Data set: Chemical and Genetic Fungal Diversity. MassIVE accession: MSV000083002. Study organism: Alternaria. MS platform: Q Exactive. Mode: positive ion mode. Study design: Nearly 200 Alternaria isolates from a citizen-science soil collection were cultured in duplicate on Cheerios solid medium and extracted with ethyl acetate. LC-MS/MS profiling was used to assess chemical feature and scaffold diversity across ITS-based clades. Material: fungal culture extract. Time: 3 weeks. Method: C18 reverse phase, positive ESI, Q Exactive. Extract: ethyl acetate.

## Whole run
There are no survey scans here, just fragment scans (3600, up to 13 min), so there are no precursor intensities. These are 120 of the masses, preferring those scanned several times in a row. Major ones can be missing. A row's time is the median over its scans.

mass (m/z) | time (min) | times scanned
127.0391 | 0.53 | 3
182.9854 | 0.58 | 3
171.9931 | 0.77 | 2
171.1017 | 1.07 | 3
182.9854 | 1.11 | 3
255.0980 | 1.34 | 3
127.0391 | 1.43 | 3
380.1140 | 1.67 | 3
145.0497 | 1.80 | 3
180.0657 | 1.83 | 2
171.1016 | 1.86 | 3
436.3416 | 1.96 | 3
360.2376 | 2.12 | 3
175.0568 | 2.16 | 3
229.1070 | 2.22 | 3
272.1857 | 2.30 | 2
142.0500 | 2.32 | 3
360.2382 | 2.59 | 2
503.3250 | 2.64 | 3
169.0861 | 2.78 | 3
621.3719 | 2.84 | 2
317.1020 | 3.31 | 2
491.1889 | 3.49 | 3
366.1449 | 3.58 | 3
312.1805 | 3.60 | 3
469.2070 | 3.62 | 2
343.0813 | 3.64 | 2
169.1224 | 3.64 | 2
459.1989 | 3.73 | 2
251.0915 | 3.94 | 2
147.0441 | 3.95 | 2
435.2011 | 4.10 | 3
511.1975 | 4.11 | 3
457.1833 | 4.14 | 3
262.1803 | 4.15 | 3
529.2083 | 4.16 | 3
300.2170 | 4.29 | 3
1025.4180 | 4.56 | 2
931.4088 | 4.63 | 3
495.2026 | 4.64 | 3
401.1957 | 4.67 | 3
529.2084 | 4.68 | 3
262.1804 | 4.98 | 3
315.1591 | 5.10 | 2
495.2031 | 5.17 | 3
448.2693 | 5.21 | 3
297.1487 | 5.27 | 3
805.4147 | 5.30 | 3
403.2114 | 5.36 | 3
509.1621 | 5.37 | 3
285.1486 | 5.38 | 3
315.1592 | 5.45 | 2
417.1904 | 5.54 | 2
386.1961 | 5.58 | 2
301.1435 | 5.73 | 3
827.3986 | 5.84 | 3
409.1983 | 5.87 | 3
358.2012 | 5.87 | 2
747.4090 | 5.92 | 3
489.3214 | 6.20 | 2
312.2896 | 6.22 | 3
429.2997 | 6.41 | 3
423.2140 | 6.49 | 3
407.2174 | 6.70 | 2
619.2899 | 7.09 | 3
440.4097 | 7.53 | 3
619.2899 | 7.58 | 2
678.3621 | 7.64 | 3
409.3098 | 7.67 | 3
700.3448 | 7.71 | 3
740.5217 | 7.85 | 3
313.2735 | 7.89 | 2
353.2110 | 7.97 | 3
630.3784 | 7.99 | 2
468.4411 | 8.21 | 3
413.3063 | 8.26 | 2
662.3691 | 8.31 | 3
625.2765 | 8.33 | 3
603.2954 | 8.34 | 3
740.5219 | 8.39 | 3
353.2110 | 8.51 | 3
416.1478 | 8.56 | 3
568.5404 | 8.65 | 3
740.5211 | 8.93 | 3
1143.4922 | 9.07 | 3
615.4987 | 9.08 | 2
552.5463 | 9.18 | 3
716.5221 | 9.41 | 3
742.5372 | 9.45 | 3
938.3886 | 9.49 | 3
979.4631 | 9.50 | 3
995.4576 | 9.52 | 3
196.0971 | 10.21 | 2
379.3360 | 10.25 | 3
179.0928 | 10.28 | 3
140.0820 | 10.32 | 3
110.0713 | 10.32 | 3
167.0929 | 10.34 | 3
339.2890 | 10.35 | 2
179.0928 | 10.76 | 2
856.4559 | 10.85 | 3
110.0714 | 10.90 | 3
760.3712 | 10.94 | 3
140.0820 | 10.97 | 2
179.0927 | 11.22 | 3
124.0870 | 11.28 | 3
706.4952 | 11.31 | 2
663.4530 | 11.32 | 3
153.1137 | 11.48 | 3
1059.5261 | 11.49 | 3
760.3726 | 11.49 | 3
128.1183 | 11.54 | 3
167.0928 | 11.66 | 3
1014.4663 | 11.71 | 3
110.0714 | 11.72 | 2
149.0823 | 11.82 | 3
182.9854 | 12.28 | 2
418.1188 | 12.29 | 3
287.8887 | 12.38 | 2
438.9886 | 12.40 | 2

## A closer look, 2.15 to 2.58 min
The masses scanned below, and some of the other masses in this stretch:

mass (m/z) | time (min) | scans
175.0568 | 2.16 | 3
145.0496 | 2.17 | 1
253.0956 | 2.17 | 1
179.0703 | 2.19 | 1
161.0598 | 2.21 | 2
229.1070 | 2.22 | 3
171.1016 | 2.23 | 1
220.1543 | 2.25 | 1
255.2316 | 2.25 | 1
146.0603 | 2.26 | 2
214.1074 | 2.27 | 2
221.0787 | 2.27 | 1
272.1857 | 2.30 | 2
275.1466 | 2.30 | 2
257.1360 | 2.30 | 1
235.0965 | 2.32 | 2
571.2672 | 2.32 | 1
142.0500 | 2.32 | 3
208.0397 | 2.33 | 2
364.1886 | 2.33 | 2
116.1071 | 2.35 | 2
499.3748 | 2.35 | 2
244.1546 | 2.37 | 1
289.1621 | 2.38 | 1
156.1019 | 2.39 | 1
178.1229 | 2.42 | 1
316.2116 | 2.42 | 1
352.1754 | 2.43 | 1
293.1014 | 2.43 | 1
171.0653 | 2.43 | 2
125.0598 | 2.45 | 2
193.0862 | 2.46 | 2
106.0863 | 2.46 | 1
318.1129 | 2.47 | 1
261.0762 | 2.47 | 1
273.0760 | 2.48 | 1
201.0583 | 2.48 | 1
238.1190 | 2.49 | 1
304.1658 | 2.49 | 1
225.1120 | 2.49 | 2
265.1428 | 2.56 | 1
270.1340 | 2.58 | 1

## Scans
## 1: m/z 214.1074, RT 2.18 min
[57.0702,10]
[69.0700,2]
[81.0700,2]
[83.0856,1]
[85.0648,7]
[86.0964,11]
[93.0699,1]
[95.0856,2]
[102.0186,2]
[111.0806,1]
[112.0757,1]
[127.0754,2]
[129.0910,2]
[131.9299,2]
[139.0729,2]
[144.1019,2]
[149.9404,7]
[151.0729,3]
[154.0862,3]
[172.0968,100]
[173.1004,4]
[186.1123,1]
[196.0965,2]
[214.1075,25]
The ion is C10H16NO4+.
Fragment ions:
  m/z 57.0702 C4H9+
  m/z 85.0648 C5H9O+
  m/z 86.0964 C5H12N+
  m/z 172.0968 C8H14NO3+
  m/z 214.1075 C10H16NO4+ (precursor)

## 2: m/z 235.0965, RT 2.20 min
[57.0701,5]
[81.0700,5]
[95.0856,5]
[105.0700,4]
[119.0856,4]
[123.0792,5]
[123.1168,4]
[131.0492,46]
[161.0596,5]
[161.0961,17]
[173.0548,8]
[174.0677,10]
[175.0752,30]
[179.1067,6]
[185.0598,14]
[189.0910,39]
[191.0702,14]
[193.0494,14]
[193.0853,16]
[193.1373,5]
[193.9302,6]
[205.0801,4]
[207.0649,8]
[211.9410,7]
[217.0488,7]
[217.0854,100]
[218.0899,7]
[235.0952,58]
Ion C13H15O4+, likely [M+H]+ of C13H14O4; structure open.
Fragment ions:
  m/z 57.0701 C4H9+
  m/z 81.0700 C6H9+
  m/z 95.0856 C7H11+
  m/z 105.0700 C8H9+
  m/z 119.0856 C9H11+
  m/z 131.0492 C9H7O+
  m/z 161.0596 C10H9O2+
  m/z 161.0961 C11H13O+
  m/z 174.0677 C11H10O2+•
  m/z 175.0752 C11H11O2+
  m/z 179.1067 C11H15O2+
  m/z 185.0598 C12H9O2+
  m/z 189.0910 C12H13O2+
  m/z 191.0702 C11H11O3+
  m/z 193.0494 C10H9O4+
  m/z 193.0853 C11H13O3+
  m/z 207.0649 C11H11O4+
  m/z 217.0854 C13H13O3+
  m/z 235.0952 C13H15O4+ (precursor)

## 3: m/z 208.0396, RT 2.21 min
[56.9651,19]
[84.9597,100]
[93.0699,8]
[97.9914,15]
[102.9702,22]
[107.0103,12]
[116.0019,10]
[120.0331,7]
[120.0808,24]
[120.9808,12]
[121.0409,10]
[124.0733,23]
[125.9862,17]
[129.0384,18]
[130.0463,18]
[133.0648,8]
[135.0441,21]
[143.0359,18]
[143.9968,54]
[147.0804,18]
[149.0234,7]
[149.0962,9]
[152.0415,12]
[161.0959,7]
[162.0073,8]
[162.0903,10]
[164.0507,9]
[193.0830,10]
Likely inorganic or metal-containing ion. This scan alone may not settle the call.

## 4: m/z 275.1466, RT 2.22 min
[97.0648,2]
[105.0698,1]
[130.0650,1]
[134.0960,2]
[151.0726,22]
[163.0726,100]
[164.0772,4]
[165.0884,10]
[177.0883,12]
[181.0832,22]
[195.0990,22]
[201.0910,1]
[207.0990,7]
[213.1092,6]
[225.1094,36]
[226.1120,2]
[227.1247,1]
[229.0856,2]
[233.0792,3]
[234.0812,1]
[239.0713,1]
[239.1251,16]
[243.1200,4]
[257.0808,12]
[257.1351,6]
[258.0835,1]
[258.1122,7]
Ion formula probably C9H19N6O4+. Another ion of the same compound would help confirm this.
Fragment ions:
  m/z 163.0726 C6H7N6+
  m/z 165.0884 C6H9N6+
  m/z 177.0883 C7H9N6+
  m/z 181.0832 C6H9N6O+
  m/z 195.0990 C7H11N6O+
  m/z 207.0990 C8H11N6O+
  m/z 213.1092 C7H13N6O2+
  m/z 225.1094 C8H13N6O2+
  m/z 239.1251 C9H15N6O2+
  m/z 243.1200 C8H15N6O3+
  m/z 257.1351 C9H17N6O3+

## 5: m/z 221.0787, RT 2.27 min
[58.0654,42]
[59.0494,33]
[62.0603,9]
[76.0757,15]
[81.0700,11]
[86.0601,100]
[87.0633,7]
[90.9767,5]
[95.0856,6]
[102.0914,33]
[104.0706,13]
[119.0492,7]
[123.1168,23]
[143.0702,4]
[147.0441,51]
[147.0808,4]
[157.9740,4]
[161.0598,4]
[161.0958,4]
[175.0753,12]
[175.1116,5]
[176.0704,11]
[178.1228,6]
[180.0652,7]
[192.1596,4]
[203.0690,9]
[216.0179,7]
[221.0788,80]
The ion is C10H14NaO4+. This scan alone may not settle the call. Much of the strong signal is not assigned to this ion.

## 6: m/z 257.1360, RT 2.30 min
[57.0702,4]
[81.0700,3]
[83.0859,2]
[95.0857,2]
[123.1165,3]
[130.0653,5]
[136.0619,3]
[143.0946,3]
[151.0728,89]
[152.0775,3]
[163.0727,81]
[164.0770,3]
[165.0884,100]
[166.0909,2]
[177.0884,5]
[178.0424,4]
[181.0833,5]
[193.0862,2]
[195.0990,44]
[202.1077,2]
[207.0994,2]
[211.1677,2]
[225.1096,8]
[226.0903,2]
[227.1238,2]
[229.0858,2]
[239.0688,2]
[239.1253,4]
Ion formula probably C9H17N6O3+.
Structure candidates for C9H16N6O3 [M+H]+, most likely first:
  11% COCNc1nc(NCC=O)nc(NCOC)n1
  5% N-[4,6-bis(methoxymethylamino)-1,3,5-triazin-2-yl]acetamide, COCNc1nc(NCOC)nc(NC(C)=O)n1
  84% none of these
Fragment ions:
  m/z 163.0727 C6H7N6+
  m/z 165.0884 C6H9N6+
  m/z 177.0884 C7H9N6+
  m/z 181.0833 C6H9N6O+
  m/z 195.0990 C7H11N6O+
  m/z 225.1096 C8H13N6O2+

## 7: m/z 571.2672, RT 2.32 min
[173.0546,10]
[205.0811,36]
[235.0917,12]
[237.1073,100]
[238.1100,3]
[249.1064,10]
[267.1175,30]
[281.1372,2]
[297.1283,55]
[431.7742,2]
The ion is C18H36N12NaO8+.
Fragment ions:
  m/z 267.1175 C8H16N6NaO3+

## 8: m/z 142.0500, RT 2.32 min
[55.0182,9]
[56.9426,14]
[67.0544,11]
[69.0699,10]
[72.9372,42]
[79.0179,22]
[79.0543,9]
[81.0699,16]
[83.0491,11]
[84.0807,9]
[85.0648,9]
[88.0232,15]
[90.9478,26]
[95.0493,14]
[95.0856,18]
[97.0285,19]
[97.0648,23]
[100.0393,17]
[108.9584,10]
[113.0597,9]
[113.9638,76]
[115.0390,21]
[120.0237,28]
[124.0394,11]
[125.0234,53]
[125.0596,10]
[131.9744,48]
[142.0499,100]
The ion is C6H8NO3+. This scan alone may not settle the call.

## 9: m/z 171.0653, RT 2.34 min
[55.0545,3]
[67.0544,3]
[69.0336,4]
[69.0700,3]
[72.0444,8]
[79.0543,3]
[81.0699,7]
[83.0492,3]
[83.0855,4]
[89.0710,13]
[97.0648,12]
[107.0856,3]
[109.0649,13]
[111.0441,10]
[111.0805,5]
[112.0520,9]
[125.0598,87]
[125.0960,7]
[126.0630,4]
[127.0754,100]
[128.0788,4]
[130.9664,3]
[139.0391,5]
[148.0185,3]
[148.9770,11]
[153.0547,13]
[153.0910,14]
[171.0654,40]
Ion C8H11O4+, likely [M+H]+ of C8H10O4; structure open.
Structure candidates for C8H10O4 [M+H]+, most likely first:
  15% Penicillic acid, C=C(C)C(=O)C(=CC(=O)O)OC
  6% 5-hydroxy-4-methoxy-5-prop-1-en-2-ylfuran-2-one, C=C(C)C1(O)OC(=O)C=C1OC
  79% none of these
Fragment ions:
  m/z 81.0699 C6H9+
  m/z 97.0648 C6H9O+
  m/z 109.0649 C7H9O+
  m/z 111.0441 C6H7O2+
  m/z 125.0598 C7H9O2+
  m/z 127.0754 C7H11O2+
  m/z 139.0391 C7H7O3+
  m/z 153.0547 C8H9O3+
  m/z 171.0654 C8H11O4+ (precursor)

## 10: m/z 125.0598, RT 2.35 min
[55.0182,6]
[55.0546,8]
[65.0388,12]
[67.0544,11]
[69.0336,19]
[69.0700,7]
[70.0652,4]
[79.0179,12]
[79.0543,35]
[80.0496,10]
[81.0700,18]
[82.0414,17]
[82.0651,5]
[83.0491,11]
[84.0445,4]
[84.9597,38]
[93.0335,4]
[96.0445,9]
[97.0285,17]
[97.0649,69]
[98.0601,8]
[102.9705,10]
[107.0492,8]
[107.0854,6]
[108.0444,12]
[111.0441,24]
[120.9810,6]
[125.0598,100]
Ion C7H9O2+, likely [M+H]+ of C7H8O2; structure open.
Structure candidates for C7H8O2 [M+H]+, most likely first:
  5% Methylhydroquinone, Cc1cc(O)ccc1O
  4% Gastrodigenin, OCc1ccc(O)cc1
  4% 3-hydroxybenzyl alcohol, OCc1cccc(O)c1
  87% none of these
Fragment ions:
  m/z 55.0182 C3H3O+
  m/z 55.0546 C4H7+
  m/z 65.0388 C5H5+
  m/z 67.0544 C5H7+
  m/z 69.0336 C4H5O+
  m/z 69.0700 C5H9+
  m/z 79.0179 C5H3O+
  m/z 79.0543 C6H7+
  m/z 81.0700 C6H9+
  m/z 83.0491 C5H7O+
  m/z 93.0335 C6H5O+
  m/z 97.0285 C5H5O2+
  m/z 97.0649 C6H9O+
  m/z 107.0492 C7H7O+
  m/z 111.0441 C6H7O2+
  m/z 125.0598 C7H9O2+ (precursor)

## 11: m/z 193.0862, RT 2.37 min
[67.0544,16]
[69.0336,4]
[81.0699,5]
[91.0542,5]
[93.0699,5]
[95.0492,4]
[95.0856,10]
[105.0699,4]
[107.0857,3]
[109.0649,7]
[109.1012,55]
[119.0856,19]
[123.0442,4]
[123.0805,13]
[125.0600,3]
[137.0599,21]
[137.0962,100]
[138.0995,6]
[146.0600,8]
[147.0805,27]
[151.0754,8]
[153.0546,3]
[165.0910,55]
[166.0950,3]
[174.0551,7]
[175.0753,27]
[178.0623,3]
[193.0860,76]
The ion is C11H13O3+.
Fragment ions:
  m/z 67.0544 C5H7+
  m/z 81.0699 C6H9+
  m/z 91.0542 C7H7+
  m/z 93.0699 C7H9+
  m/z 95.0856 C7H11+
  m/z 105.0699 C8H9+
  m/z 109.0649 C7H9O+
  m/z 109.1012 C8H13+
  m/z 119.0856 C9H11+
  m/z 123.0442 C7H7O2+
  m/z 123.0805 C8H11O+
  m/z 137.0599 C8H9O2+
  m/z 137.0962 C9H13O+
  m/z 147.0805 C10H11O+
  m/z 151.0754 C9H11O2+
  m/z 165.0910 C10H13O2+
  m/z 175.0753 C11H11O2+
  m/z 193.0860 C11H13O3+ (precursor)

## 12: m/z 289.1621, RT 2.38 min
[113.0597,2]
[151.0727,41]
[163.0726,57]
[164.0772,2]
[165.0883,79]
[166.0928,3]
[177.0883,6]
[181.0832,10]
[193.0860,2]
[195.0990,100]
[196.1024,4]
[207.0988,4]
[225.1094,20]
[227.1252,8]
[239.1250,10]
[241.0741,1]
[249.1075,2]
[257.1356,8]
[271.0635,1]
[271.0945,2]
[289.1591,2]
Tentatively COCNc1nc(NCOC)nc(N(CO)COC)n1 or a related isomer (C10H20N6O4, [M+H]+). Likely class: Organooxygen compounds.
Structure candidates for C10H20N6O4 [M+H]+, most likely first:
  33% COCNc1nc(NCOC)nc(N(CO)COC)n1
  23% COCN(CO)c1nc(N)nc(N(COC)COC)n1
  44% none of these
Fragment ions:
  m/z 177.0883 C7H9N6+
  m/z 195.0990 C7H11N6O+
  m/z 225.1094 C8H13N6O2+
  m/z 227.1252 C8H15N6O2+
  m/z 239.1250 C9H15N6O2+
  m/z 257.1356 C9H17N6O3+
  m/z 289.1591 C10H21N6O4+ (precursor)

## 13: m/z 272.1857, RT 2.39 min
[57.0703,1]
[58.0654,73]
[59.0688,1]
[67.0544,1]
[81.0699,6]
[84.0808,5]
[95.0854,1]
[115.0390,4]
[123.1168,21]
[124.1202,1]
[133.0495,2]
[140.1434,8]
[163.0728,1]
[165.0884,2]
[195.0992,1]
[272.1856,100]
The ion is C14H26NO4+. Likely class: Fatty Acyls.
Fragment ions:
  m/z 58.0654 C3H8N+
  m/z 81.0699 C6H9+
  m/z 84.0808 C5H10N+
  m/z 115.0390 C5H7O3+
  m/z 123.1168 C9H15+
  m/z 140.1434 C9H18N+
  m/z 272.1856 C14H26NO4+ (precursor)

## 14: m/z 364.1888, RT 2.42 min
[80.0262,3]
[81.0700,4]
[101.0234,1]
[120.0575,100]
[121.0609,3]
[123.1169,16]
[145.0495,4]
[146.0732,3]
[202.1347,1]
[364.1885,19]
Ion C17H31ClNO5+, likely [M+H]+ of C17H30ClNO5; structure open.
Structure candidates for C17H30ClNO5 [M+H]+, most likely first:
  18% CC1(C)CC(OC(=O)CCC(=O)OCCO)CC(C)(C)N1CCCl (in silico)
  82% none of these
Fragment ions:
  m/z 81.0700 C6H9+
  m/z 120.0575 C5H11ClN+
  m/z 123.1169 C9H15+
  m/z 364.1885 C17H31ClNO5+ (precursor)

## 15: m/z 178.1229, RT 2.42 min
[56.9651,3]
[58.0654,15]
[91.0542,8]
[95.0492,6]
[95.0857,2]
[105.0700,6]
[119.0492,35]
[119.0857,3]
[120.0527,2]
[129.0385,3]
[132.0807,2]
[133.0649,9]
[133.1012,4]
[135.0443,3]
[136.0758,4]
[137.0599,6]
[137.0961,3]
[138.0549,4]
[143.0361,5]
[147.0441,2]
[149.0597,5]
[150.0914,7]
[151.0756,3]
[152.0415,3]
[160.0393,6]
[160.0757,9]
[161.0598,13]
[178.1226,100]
The ion is C11H16NO+.
Structure candidates for C11H16NO [M]+, most likely first:
  25% (2-formylphenyl)methyl-trimethylazanium, C[N+](C)(C)Cc1ccccc1C=O
  4% trimethyl(phenacyl)azanium, C[N+](C)(C)CC(=O)c1ccccc1
  3% (3-formylphenyl)methyl-trimethylazanium, C[N+](C)(C)Cc1cccc(C=O)c1
  68% none of these
Fragment ions:
  m/z 58.0654 C3H8N+
  m/z 91.0542 C7H7+
  m/z 95.0492 C6H7O+
  m/z 95.0857 C7H11+
  m/z 105.0700 C8H9+
  m/z 119.0492 C8H7O+
  m/z 119.0857 C9H11+
  m/z 132.0807 C9H10N+
  m/z 133.0649 C9H9O+
  m/z 133.1012 C10H13+
  m/z 136.0758 C8H10NO+
  m/z 137.0961 C9H13O+
  m/z 150.0914 C9H12NO+
  m/z 178.1226 C11H16NO+ (precursor)

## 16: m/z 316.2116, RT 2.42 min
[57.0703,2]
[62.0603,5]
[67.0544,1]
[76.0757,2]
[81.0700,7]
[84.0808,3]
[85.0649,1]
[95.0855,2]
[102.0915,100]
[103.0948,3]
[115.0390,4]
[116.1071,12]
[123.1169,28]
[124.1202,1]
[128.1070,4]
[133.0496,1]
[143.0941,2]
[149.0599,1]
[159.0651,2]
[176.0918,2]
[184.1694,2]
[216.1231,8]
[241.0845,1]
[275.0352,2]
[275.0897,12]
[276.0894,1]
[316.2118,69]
Tentatively COC(=O)CCC(=O)OCCN1C(C)(C)CC(O)CC1(C)C or a related isomer (C16H29NO5, [M+H]+). Likely class: Fatty Acyls.
Structure candidates for C16H29NO5 [M+H]+, most likely first:
  21% COC(=O)CCC(=O)OCCN1C(C)(C)CC(O)CC1(C)C
  6% C=C(CC(=O)OC)OOCCN1C(C)(C)CC(O)CC1(C)C
  5% COC(=O)CCC(=O)OCCN1C(C)(C)CCC(O)C1(C)C
  3% COC(=O)CCC(=O)OC1CC(C)(C)N(CCO)C(C)(C)C1 (in silico)
  65% none of these
Fragment ions:
  m/z 62.0603 C2H8NO+
  m/z 81.0700 C6H9+
  m/z 102.0915 C5H12NO+
  m/z 115.0390 C5H7O3+
  m/z 116.1071 C6H14NO+
  m/z 123.1169 C9H15+
  m/z 128.1070 C7H14NO+
  m/z 216.1231 C10H18NO4+
  m/z 316.2118 C16H30NO5+ (precursor)

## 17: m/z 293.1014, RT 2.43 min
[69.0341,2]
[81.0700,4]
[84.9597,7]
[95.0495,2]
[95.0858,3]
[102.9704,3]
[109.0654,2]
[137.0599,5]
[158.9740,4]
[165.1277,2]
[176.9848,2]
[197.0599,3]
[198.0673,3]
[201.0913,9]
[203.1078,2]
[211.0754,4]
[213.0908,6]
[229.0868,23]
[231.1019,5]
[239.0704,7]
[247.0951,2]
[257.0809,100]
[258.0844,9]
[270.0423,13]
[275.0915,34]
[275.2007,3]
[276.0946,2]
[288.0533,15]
[M+H]+ of C15H16O6. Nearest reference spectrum Altenuene, COc1cc(O)c2c(c1)C1=CC(O)C(O)CC1(C)OC2=O; the fit is partial, so an isomer is as likely.
Fragment ions:
  m/z 197.0599 C13H9O2+
  m/z 201.0913 C13H13O2+
  m/z 211.0754 C14H11O2+
  m/z 213.0908 C14H13O2+
  m/z 229.0868 C14H13O3+
  m/z 231.1019 C14H15O3+
  m/z 239.0704 C15H11O3+
  m/z 257.0809 C15H13O4+
  m/z 275.0915 C15H15O5+

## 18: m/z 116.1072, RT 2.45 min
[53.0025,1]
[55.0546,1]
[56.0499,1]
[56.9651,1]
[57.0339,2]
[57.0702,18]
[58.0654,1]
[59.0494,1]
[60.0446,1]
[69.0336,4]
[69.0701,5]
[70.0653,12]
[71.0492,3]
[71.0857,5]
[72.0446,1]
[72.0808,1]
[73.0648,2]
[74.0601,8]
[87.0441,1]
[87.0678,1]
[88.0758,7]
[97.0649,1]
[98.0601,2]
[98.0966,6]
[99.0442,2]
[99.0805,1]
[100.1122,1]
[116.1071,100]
The ion is C6H14NO+.
Fragment ions:
  m/z 55.0546 C4H7+
  m/z 56.0499 C3H6N+
  m/z 57.0339 C3H5O+
  m/z 57.0702 C4H9+
  m/z 58.0654 C3H8N+
  m/z 59.0494 C3H7O+
  m/z 69.0701 C5H9+
  m/z 70.0653 C4H8N+
  m/z 71.0492 C4H7O+
  m/z 71.0857 C5H11+
  m/z 72.0446 C3H6NO+
  m/z 72.0808 C4H10N+
  m/z 73.0648 C4H9O+
  m/z 74.0601 C3H8NO+
  m/z 88.0758 C4H10NO+
  m/z 98.0966 C6H12N+
  m/z 99.0805 C6H11O+
  m/z 116.1071 C6H14NO+ (precursor)

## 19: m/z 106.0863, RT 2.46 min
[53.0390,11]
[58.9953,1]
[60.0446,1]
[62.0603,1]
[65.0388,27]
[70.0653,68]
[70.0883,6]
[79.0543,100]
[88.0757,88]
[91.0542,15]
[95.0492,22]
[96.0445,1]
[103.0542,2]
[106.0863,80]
The ion is C4H12NO2+.
Fragment ions:
  m/z 53.0390 C4H5+
  m/z 70.0653 C4H8N+
  m/z 88.0757 C4H10NO+
  m/z 106.0863 C4H12NO2+ (precursor)

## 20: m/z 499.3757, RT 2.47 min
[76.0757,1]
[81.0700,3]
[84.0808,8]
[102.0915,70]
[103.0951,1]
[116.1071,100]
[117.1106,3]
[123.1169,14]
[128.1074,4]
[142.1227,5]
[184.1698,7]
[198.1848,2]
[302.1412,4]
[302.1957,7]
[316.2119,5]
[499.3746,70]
Ion C27H51N2O6+, likely [M+H]+ of C27H50N2O6; structure open.
Fragment ions:
  m/z 84.0808 C5H10N+
  m/z 102.0915 C5H12NO+
  m/z 116.1071 C6H14NO+
  m/z 123.1169 C9H15+
  m/z 142.1227 C8H16NO+
  m/z 184.1698 C11H22NO+
  m/z 302.1957 C15H28NO5+
  m/z 316.2119 C16H30NO5+
  m/z 499.3746 C27H51N2O6+ (precursor)

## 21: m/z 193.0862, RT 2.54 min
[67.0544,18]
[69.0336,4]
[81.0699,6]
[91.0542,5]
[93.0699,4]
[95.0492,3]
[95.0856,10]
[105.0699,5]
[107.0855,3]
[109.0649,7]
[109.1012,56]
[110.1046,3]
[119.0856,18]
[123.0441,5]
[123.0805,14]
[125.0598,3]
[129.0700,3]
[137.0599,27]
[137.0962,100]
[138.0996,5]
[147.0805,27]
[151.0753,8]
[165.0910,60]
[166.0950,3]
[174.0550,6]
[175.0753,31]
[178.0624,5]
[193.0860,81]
The ion is C11H13O3+.
Fragment ions:
  m/z 67.0544 C5H7+
  m/z 81.0699 C6H9+
  m/z 91.0542 C7H7+
  m/z 93.0699 C7H9+
  m/z 95.0856 C7H11+
  m/z 105.0699 C8H9+
  m/z 109.0649 C7H9O+
  m/z 109.1012 C8H13+
  m/z 119.0856 C9H11+
  m/z 123.0441 C7H7O2+
  m/z 123.0805 C8H11O+
  m/z 137.0599 C8H9O2+
  m/z 137.0962 C9H13O+
  m/z 147.0805 C10H11O+
  m/z 151.0753 C9H11O2+
  m/z 165.0910 C10H13O2+
  m/z 175.0753 C11H11O2+
  m/z 193.0860 C11H13O3+ (precursor)

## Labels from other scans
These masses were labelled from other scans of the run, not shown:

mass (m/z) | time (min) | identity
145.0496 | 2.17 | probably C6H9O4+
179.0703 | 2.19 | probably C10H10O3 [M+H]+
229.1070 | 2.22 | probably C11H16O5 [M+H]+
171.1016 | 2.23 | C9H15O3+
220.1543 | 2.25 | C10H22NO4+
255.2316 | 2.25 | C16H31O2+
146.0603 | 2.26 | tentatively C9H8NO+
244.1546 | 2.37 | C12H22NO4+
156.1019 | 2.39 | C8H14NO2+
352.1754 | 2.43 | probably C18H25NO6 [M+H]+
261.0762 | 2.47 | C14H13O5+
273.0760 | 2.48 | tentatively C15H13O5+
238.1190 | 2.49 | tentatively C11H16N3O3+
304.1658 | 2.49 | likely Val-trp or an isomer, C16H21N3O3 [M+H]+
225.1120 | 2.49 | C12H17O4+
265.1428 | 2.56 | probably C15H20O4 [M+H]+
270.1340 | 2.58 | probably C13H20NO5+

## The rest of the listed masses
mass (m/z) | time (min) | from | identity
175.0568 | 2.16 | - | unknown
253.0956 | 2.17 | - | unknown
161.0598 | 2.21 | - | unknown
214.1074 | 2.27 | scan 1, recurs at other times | C10H16NO4+ (perhaps background, or a peak's tail)
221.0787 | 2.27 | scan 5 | probably C10H14NaO4+ (the spectrum may be mixed)
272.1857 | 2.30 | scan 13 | C14H26NO4+
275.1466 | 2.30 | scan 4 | tentatively C9H19N6O4+
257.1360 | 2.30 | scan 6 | tentatively C9H17N6O3+
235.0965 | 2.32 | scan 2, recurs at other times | probably C13H14O4 [M+H]+ (perhaps background, or a peak's tail)
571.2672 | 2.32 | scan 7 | C18H36N12NaO8+
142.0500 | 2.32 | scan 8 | probably C6H8NO3+
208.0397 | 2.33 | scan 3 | probably an inorganic or metal-containing ion
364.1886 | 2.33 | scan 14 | probably C17H30ClNO5 [M+H]+
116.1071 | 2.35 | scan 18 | C6H14NO+
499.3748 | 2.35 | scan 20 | probably C27H50N2O6 [M+H]+
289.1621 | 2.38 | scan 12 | tentatively COCNc1nc(NCOC)nc(N(CO)COC)n1 or an isomer, C10H20N6O4 [M+H]+, usually a lab contaminant
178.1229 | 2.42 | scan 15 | C11H16NO+
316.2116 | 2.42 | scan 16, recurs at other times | tentatively COC(=O)CCC(=O)OCCN1C(C)(C)CC(O)CC1(C)C or an isomer, C16H29NO5 [M+H]+, usually a lab contaminant (perhaps background, or a peak's tail)
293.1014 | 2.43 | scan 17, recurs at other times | tentatively Altenuene or an isomer, C15H16O6 [M+H]+ (perhaps background, or a peak's tail)
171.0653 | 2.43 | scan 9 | probably C8H10O4 [M+H]+
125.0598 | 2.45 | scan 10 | probably C7H8O2 [M+H]+
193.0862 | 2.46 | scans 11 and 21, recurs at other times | C11H13O3+ (perhaps background, or a peak's tail)
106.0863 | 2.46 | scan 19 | C4H12NO2+
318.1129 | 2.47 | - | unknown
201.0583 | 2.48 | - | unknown